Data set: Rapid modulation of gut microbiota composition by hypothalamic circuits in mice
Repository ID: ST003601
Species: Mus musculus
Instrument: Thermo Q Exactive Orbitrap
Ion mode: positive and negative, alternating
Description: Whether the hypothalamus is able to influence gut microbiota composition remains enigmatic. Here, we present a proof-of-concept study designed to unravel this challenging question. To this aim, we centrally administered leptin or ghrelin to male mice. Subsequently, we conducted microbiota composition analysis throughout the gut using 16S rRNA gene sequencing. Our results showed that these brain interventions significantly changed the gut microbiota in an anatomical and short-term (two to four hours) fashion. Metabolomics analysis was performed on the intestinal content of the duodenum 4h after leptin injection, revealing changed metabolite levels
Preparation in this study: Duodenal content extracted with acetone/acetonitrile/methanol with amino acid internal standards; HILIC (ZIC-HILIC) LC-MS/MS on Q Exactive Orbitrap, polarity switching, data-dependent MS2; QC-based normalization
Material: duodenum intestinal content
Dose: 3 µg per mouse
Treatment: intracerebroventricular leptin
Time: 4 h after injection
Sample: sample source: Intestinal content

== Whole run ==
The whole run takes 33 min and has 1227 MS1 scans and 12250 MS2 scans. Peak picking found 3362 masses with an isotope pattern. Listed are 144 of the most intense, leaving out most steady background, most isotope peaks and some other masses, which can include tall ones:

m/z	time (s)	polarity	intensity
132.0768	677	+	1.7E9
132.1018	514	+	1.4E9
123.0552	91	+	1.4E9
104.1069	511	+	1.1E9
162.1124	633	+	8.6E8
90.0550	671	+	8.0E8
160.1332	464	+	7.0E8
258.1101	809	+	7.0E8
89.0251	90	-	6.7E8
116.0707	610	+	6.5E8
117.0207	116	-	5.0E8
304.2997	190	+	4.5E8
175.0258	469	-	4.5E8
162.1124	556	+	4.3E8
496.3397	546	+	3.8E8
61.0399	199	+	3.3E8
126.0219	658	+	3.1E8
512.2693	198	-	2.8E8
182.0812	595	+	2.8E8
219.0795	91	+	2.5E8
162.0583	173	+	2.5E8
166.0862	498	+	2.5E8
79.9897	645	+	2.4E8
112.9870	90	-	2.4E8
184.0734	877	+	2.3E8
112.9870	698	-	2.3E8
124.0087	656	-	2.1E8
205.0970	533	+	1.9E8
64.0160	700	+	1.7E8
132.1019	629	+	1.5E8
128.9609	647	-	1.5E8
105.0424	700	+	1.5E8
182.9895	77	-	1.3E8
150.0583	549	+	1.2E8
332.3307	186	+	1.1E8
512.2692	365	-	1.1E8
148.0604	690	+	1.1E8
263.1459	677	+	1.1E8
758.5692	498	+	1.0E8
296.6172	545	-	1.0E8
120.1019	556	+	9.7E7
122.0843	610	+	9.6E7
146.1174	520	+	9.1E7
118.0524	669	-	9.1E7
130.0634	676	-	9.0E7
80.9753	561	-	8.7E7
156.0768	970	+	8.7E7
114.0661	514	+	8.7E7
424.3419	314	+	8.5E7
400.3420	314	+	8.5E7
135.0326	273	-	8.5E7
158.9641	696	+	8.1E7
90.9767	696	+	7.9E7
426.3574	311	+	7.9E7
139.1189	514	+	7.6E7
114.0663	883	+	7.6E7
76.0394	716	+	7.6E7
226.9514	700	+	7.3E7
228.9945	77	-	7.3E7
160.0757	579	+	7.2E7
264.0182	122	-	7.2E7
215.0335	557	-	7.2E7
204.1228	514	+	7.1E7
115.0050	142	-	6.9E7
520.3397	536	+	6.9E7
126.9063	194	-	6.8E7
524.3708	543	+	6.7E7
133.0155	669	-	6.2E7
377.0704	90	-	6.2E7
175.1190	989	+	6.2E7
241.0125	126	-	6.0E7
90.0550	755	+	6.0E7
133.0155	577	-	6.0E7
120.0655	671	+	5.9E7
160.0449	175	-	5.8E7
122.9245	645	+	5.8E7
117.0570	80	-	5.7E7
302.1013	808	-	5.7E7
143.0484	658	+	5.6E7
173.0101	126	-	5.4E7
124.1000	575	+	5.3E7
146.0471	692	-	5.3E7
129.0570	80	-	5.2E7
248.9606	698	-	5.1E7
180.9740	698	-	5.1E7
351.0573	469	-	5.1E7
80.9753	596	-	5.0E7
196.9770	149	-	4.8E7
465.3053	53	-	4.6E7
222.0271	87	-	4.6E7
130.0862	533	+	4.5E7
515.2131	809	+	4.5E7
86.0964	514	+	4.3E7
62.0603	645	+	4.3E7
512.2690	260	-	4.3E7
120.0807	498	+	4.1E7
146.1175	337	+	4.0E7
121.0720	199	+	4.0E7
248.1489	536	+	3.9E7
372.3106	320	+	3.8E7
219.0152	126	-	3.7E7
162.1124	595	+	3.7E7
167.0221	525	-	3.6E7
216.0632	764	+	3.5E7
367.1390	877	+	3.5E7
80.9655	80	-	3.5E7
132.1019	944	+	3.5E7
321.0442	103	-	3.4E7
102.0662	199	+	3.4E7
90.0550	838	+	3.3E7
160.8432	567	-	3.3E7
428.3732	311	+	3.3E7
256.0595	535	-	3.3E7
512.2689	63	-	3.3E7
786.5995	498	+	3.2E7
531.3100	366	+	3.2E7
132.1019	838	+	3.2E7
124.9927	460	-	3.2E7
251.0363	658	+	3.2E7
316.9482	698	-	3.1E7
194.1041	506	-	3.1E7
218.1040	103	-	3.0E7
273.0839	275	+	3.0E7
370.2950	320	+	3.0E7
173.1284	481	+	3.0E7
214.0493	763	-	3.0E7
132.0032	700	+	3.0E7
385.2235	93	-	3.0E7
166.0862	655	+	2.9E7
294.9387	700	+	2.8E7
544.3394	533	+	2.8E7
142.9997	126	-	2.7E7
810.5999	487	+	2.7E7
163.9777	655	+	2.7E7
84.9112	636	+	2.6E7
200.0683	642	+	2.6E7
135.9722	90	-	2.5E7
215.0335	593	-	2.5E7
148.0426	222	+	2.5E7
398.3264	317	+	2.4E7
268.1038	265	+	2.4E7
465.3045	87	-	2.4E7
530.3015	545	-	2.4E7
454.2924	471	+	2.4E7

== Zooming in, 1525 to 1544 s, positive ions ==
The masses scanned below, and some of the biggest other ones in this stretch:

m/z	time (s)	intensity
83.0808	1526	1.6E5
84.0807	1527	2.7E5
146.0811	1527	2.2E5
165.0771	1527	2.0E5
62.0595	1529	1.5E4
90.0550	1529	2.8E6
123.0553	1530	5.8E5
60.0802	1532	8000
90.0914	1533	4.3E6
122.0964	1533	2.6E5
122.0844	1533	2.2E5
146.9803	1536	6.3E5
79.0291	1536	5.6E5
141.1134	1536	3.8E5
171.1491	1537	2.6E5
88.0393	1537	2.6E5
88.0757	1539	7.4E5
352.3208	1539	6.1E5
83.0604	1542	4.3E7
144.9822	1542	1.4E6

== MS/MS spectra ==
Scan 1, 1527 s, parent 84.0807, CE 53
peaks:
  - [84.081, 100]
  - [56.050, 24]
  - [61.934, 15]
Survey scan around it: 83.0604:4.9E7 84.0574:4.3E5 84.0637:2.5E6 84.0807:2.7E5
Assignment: C5H10N+; most likely C5H9N as [M+H]+. No structure assigned. (p = 0.74) The spectrum may be mixed.
Fragment ions: 84.081 = C5H10N+ precursor; 56.050 = C3H6N+ (loss of C2H4)
Structure candidates for C5H9N [M+H]+, most likely first: Pentanenitrile, CCCCC#N (0.08); 2-Methylbutyronitrile, CCC(C)C#N (0.06); not listed (0.86)

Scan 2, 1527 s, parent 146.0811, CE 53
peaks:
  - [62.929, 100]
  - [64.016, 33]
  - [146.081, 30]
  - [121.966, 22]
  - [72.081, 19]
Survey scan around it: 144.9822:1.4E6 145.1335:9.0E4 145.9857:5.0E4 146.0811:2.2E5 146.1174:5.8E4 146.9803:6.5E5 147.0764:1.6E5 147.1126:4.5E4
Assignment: C6H12NO3+; most likely C6H11NO3 as [M+H]+. No structure assigned. Much of the strong signal is not assigned to this ion.

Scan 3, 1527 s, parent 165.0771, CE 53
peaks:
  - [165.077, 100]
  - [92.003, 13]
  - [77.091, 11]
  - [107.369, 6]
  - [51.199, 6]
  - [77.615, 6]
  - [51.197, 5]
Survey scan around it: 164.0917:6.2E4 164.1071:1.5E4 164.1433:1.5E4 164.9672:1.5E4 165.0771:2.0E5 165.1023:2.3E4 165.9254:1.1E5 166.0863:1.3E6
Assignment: Ion formula C7H9N4O+; adduct and structure open. A better scan would help confirm this.

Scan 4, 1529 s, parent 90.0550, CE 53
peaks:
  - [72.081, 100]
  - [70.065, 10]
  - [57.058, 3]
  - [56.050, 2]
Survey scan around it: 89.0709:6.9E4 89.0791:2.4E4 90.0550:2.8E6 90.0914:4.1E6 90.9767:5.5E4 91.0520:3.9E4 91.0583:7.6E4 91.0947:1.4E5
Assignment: Ion formula C3H8NO2+; adduct and structure open. Much of the strong signal is not assigned to this ion. The spectrum may be mixed.

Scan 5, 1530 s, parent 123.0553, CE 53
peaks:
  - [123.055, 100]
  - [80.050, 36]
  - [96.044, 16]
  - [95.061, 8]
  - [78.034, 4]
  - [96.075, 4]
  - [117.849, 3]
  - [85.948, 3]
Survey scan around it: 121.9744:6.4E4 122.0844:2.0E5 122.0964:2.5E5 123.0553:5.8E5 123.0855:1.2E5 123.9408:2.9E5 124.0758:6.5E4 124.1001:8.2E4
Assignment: Tentatively Nicotinamide, NC(=O)c1cccnc1 (C6H6N2O, [M+H]+). (p = 0.61). Likely class: Pyridines and derivatives.
Fragment ions: 123.055 = C6H7N2O+ precursor; 96.044 = C5H6NO+ (loss of HCN); 95.061 = C5H7N2+ (loss of CO); 80.050 = C5H6N+ (loss of HNCO); 78.034 = C5H4N+ (loss of CH3NO)
Structure candidates for C6H6N2O [M+H]+, most likely first: Nicotinamide, NC(=O)c1cccnc1 (0.61); not listed (0.39)

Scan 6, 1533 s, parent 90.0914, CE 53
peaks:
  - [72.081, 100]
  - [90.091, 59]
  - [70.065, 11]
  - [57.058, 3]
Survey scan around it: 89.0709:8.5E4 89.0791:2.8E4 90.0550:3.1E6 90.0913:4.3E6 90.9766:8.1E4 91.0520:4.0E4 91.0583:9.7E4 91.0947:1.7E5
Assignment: [M+H]+ of C4H11NO, probably Dimethylethanolamine, CN(C)CCO. (p = 0.77). Likely class: Organonitrogen compounds.
Fragment ions: 90.091 = C4H12NO+ precursor; 72.081 = C4H10N+ (loss of H2O)
Structure candidates for C4H11NO [M+H]+, most likely first: Dimethylethanolamine, CN(C)CCO (0.77); not listed (0.23)

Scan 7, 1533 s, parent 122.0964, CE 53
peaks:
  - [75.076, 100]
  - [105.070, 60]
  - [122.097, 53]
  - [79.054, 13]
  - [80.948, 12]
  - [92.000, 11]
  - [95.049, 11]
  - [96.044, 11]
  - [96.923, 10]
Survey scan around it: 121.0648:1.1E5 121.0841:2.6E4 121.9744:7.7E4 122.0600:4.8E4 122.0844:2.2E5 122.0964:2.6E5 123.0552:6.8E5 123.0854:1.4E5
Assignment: Ion formula C8H12N+; adduct and structure open. A better scan would help confirm this. Much of the strong signal is not assigned to this ion. The spectrum may be mixed.

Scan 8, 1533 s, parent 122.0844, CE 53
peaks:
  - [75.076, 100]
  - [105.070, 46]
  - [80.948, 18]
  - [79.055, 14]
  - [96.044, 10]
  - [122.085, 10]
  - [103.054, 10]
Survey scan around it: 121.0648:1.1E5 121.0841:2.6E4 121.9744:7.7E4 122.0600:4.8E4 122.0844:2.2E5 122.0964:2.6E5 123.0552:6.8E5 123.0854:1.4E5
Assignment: Fragments with one fitting formula: 79.055 C6H7+. The spectrum may be mixed.

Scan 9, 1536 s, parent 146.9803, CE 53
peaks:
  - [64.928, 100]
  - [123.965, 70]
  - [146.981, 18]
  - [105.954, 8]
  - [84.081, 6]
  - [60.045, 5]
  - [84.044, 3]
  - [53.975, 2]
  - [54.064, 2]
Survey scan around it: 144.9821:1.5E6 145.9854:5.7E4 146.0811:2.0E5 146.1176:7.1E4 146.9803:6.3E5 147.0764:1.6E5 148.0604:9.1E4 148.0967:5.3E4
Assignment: Likely inorganic or metal-containing ion. (p = 0.80)

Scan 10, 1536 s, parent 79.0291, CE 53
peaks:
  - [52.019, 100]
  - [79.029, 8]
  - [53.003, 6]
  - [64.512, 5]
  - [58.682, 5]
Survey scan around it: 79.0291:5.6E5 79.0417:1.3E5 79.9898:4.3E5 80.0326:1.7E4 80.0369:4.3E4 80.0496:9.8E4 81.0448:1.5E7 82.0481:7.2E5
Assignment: C4H3N2+; most likely C4H2N2 as [M+H]+. No structure assigned. (p = 0.84).
Fragment ions: 79.029 = C4H3N2+ precursor; 52.019 = C3H2N+ (loss of HCN)

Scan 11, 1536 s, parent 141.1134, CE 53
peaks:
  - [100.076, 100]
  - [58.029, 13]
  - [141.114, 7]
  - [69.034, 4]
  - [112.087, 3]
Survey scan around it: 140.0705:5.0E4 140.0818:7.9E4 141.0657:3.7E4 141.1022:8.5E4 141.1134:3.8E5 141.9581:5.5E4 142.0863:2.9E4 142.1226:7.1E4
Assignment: Ion formula C6H13N4+; adduct and structure open.

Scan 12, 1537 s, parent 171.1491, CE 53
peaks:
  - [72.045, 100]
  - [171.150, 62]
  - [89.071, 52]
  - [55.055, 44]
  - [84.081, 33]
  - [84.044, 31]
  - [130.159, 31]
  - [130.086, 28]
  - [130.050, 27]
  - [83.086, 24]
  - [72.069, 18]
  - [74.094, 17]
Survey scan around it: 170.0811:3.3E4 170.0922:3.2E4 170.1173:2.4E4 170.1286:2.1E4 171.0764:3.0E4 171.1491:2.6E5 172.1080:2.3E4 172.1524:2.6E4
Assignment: Tentatively 3-Cyclohexyl-1,1-dimethylurea, CN(C)C(=O)NC1CCCCC1 (C9H18N2O, [M+H]+). (p = 0.61).
Fragment ions: 171.150 = C9H19N2O+ precursor; 89.071 = C3H9N2O+ (loss of C6H10); 84.081 = C5H10N+ (loss of C4H9NO); 84.044 = C4H6NO+ (loss of C5H13N); 83.086 = C6H11+ (loss of C3H8N2O); 72.045 = C3H6NO+ (loss of C6H13N); 55.055 = C4H7+ (loss of C5H12N2O)
Structure candidates for C9H18N2O [M+H]+, most likely first: 3-Cyclohexyl-1,1-dimethylurea, CN(C)C(=O)NC1CCCCC1 (0.61); N,N,4,4,6-pentamethyl-5,6-dihydro-1,3-oxazin-2-amine, CC1CC(C)(C)N=C(N(C)C)O1 (0.10); not listed (0.29)

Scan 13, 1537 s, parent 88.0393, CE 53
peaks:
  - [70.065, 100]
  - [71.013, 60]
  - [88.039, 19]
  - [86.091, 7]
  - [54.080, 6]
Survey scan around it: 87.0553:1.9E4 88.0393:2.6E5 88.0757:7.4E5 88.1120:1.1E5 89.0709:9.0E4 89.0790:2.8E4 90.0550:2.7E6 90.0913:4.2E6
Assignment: Ion formula C3H6NO2+; adduct and structure open. The spectrum may be mixed.

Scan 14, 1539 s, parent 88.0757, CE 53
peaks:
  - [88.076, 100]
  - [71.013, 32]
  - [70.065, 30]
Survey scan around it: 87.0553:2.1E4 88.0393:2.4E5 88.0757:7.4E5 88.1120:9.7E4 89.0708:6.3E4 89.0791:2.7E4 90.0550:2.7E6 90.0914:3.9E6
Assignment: C4H10NO+; most likely C4H9NO as [M+H]+. No structure assigned.

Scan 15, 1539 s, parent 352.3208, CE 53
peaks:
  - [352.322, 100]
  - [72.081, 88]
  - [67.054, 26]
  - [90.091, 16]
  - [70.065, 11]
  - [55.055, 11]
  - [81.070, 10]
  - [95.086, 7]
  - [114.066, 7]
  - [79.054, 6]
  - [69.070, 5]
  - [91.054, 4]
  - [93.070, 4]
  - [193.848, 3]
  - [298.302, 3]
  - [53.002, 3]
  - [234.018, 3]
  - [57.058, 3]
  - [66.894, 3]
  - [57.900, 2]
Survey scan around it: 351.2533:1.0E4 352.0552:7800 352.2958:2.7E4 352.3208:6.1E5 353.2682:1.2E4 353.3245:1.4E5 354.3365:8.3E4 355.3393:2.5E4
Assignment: Tentatively 2-(dimethylamino)ethyl (9Z,12Z)-octadeca-9,12-dienoate, CCCCCC=CCC=CCCCCCCCC(=O)OCCN(C)C or a related isomer (C22H41NO2, [M+H]+). (p = 0.56). Likely class: Fatty Acyls.
Fragment ions: 352.322 = C22H42NO2+ precursor; 95.086 = C7H11+; 93.070 = C7H9+; 91.054 = C7H7+; 90.091 = C4H12NO+; 81.070 = C6H9+; 79.054 = C6H7+; 72.081 = C4H10N+; 70.065 = C4H8N+; 69.070 = C5H9+; 67.054 = C5H7+; 55.055 = C4H7+

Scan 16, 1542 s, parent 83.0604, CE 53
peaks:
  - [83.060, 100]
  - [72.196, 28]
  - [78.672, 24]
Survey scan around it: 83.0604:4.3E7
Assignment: Ion formula C4H7N2+; adduct and structure open. A better scan would help confirm this.

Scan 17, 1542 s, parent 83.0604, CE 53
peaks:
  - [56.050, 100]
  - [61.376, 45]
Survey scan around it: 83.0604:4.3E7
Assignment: C4H7N2+; most likely C4H6N2 as [M+H]+. No structure assigned. A better scan would help confirm this. (p = 0.89).
Fragment ions: 56.050 = C3H6N+ (loss of HCN)
Structure candidates for C4H6N2 [M+H]+, most likely first: Fomepizole, Cc1cn[nH]c1 (0.34); 4-methylimidazole, Cc1cnc[nH]1 (0.06); 1-Methylimidazole, Cn1ccnc1 (0.03); not listed (0.57)

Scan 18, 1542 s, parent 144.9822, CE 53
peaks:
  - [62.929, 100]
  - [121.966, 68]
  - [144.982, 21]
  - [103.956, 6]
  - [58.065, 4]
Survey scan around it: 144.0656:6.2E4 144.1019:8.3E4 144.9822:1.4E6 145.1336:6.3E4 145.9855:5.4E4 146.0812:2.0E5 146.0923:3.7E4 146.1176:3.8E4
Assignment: Likely inorganic or metal-containing ion. (p = 0.80)

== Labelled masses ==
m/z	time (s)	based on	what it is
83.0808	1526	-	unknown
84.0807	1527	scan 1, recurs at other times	probably C5H9N [M+H]+ (the spectrum may be mixed) (perhaps background, or a peak's tail)
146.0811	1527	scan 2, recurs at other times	probably C6H11NO3 [M+H]+ (the spectrum may be mixed) (perhaps background, or a peak's tail)
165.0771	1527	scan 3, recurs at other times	probably C7H9N4O+ (perhaps background, or a peak's tail)
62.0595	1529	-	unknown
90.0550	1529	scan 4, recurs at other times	probably C3H8NO2+ (the spectrum may be mixed) (perhaps background, or a peak's tail)
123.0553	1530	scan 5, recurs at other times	tentatively Nicotinamide, C6H6N2O [M+H]+ (perhaps background, or a peak's tail)
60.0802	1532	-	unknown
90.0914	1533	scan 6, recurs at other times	likely Dimethylethanolamine, C4H11NO [M+H]+ (perhaps background, or a peak's tail)
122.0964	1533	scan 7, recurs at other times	probably C8H12N+ (the spectrum may be mixed) (perhaps background, or a peak's tail)
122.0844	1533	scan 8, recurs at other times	unknown (perhaps background, or a peak's tail)
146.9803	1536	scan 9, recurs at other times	probably an inorganic or metal-containing ion (perhaps background, or a peak's tail)
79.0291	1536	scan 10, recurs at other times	probably C4H2N2 [M+H]+ (perhaps background, or a peak's tail)
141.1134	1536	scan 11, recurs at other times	probably C6H13N4+ (perhaps background, or a peak's tail)
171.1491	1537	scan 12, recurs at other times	tentatively 3-Cyclohexyl-1,1-dimethylurea, C9H18N2O [M+H]+ (perhaps background, or a peak's tail)
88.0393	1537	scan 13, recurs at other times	probably C3H6NO2+ (the spectrum may be mixed) (perhaps background, or a peak's tail)
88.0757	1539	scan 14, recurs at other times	probably C4H9NO [M+H]+ (perhaps background, or a peak's tail)
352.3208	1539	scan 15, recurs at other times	tentatively 2-(dimethylamino)ethyl (9Z,12Z)-octadeca-9,12-dienoate or an isomer, C22H41NO2 [M+H]+ (perhaps background, or a peak's tail)
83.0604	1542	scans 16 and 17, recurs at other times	probably C4H6N2 [M+H]+ (perhaps background, or a peak's tail)
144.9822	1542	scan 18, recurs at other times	probably an inorganic or metal-containing ion (perhaps background, or a peak's tail)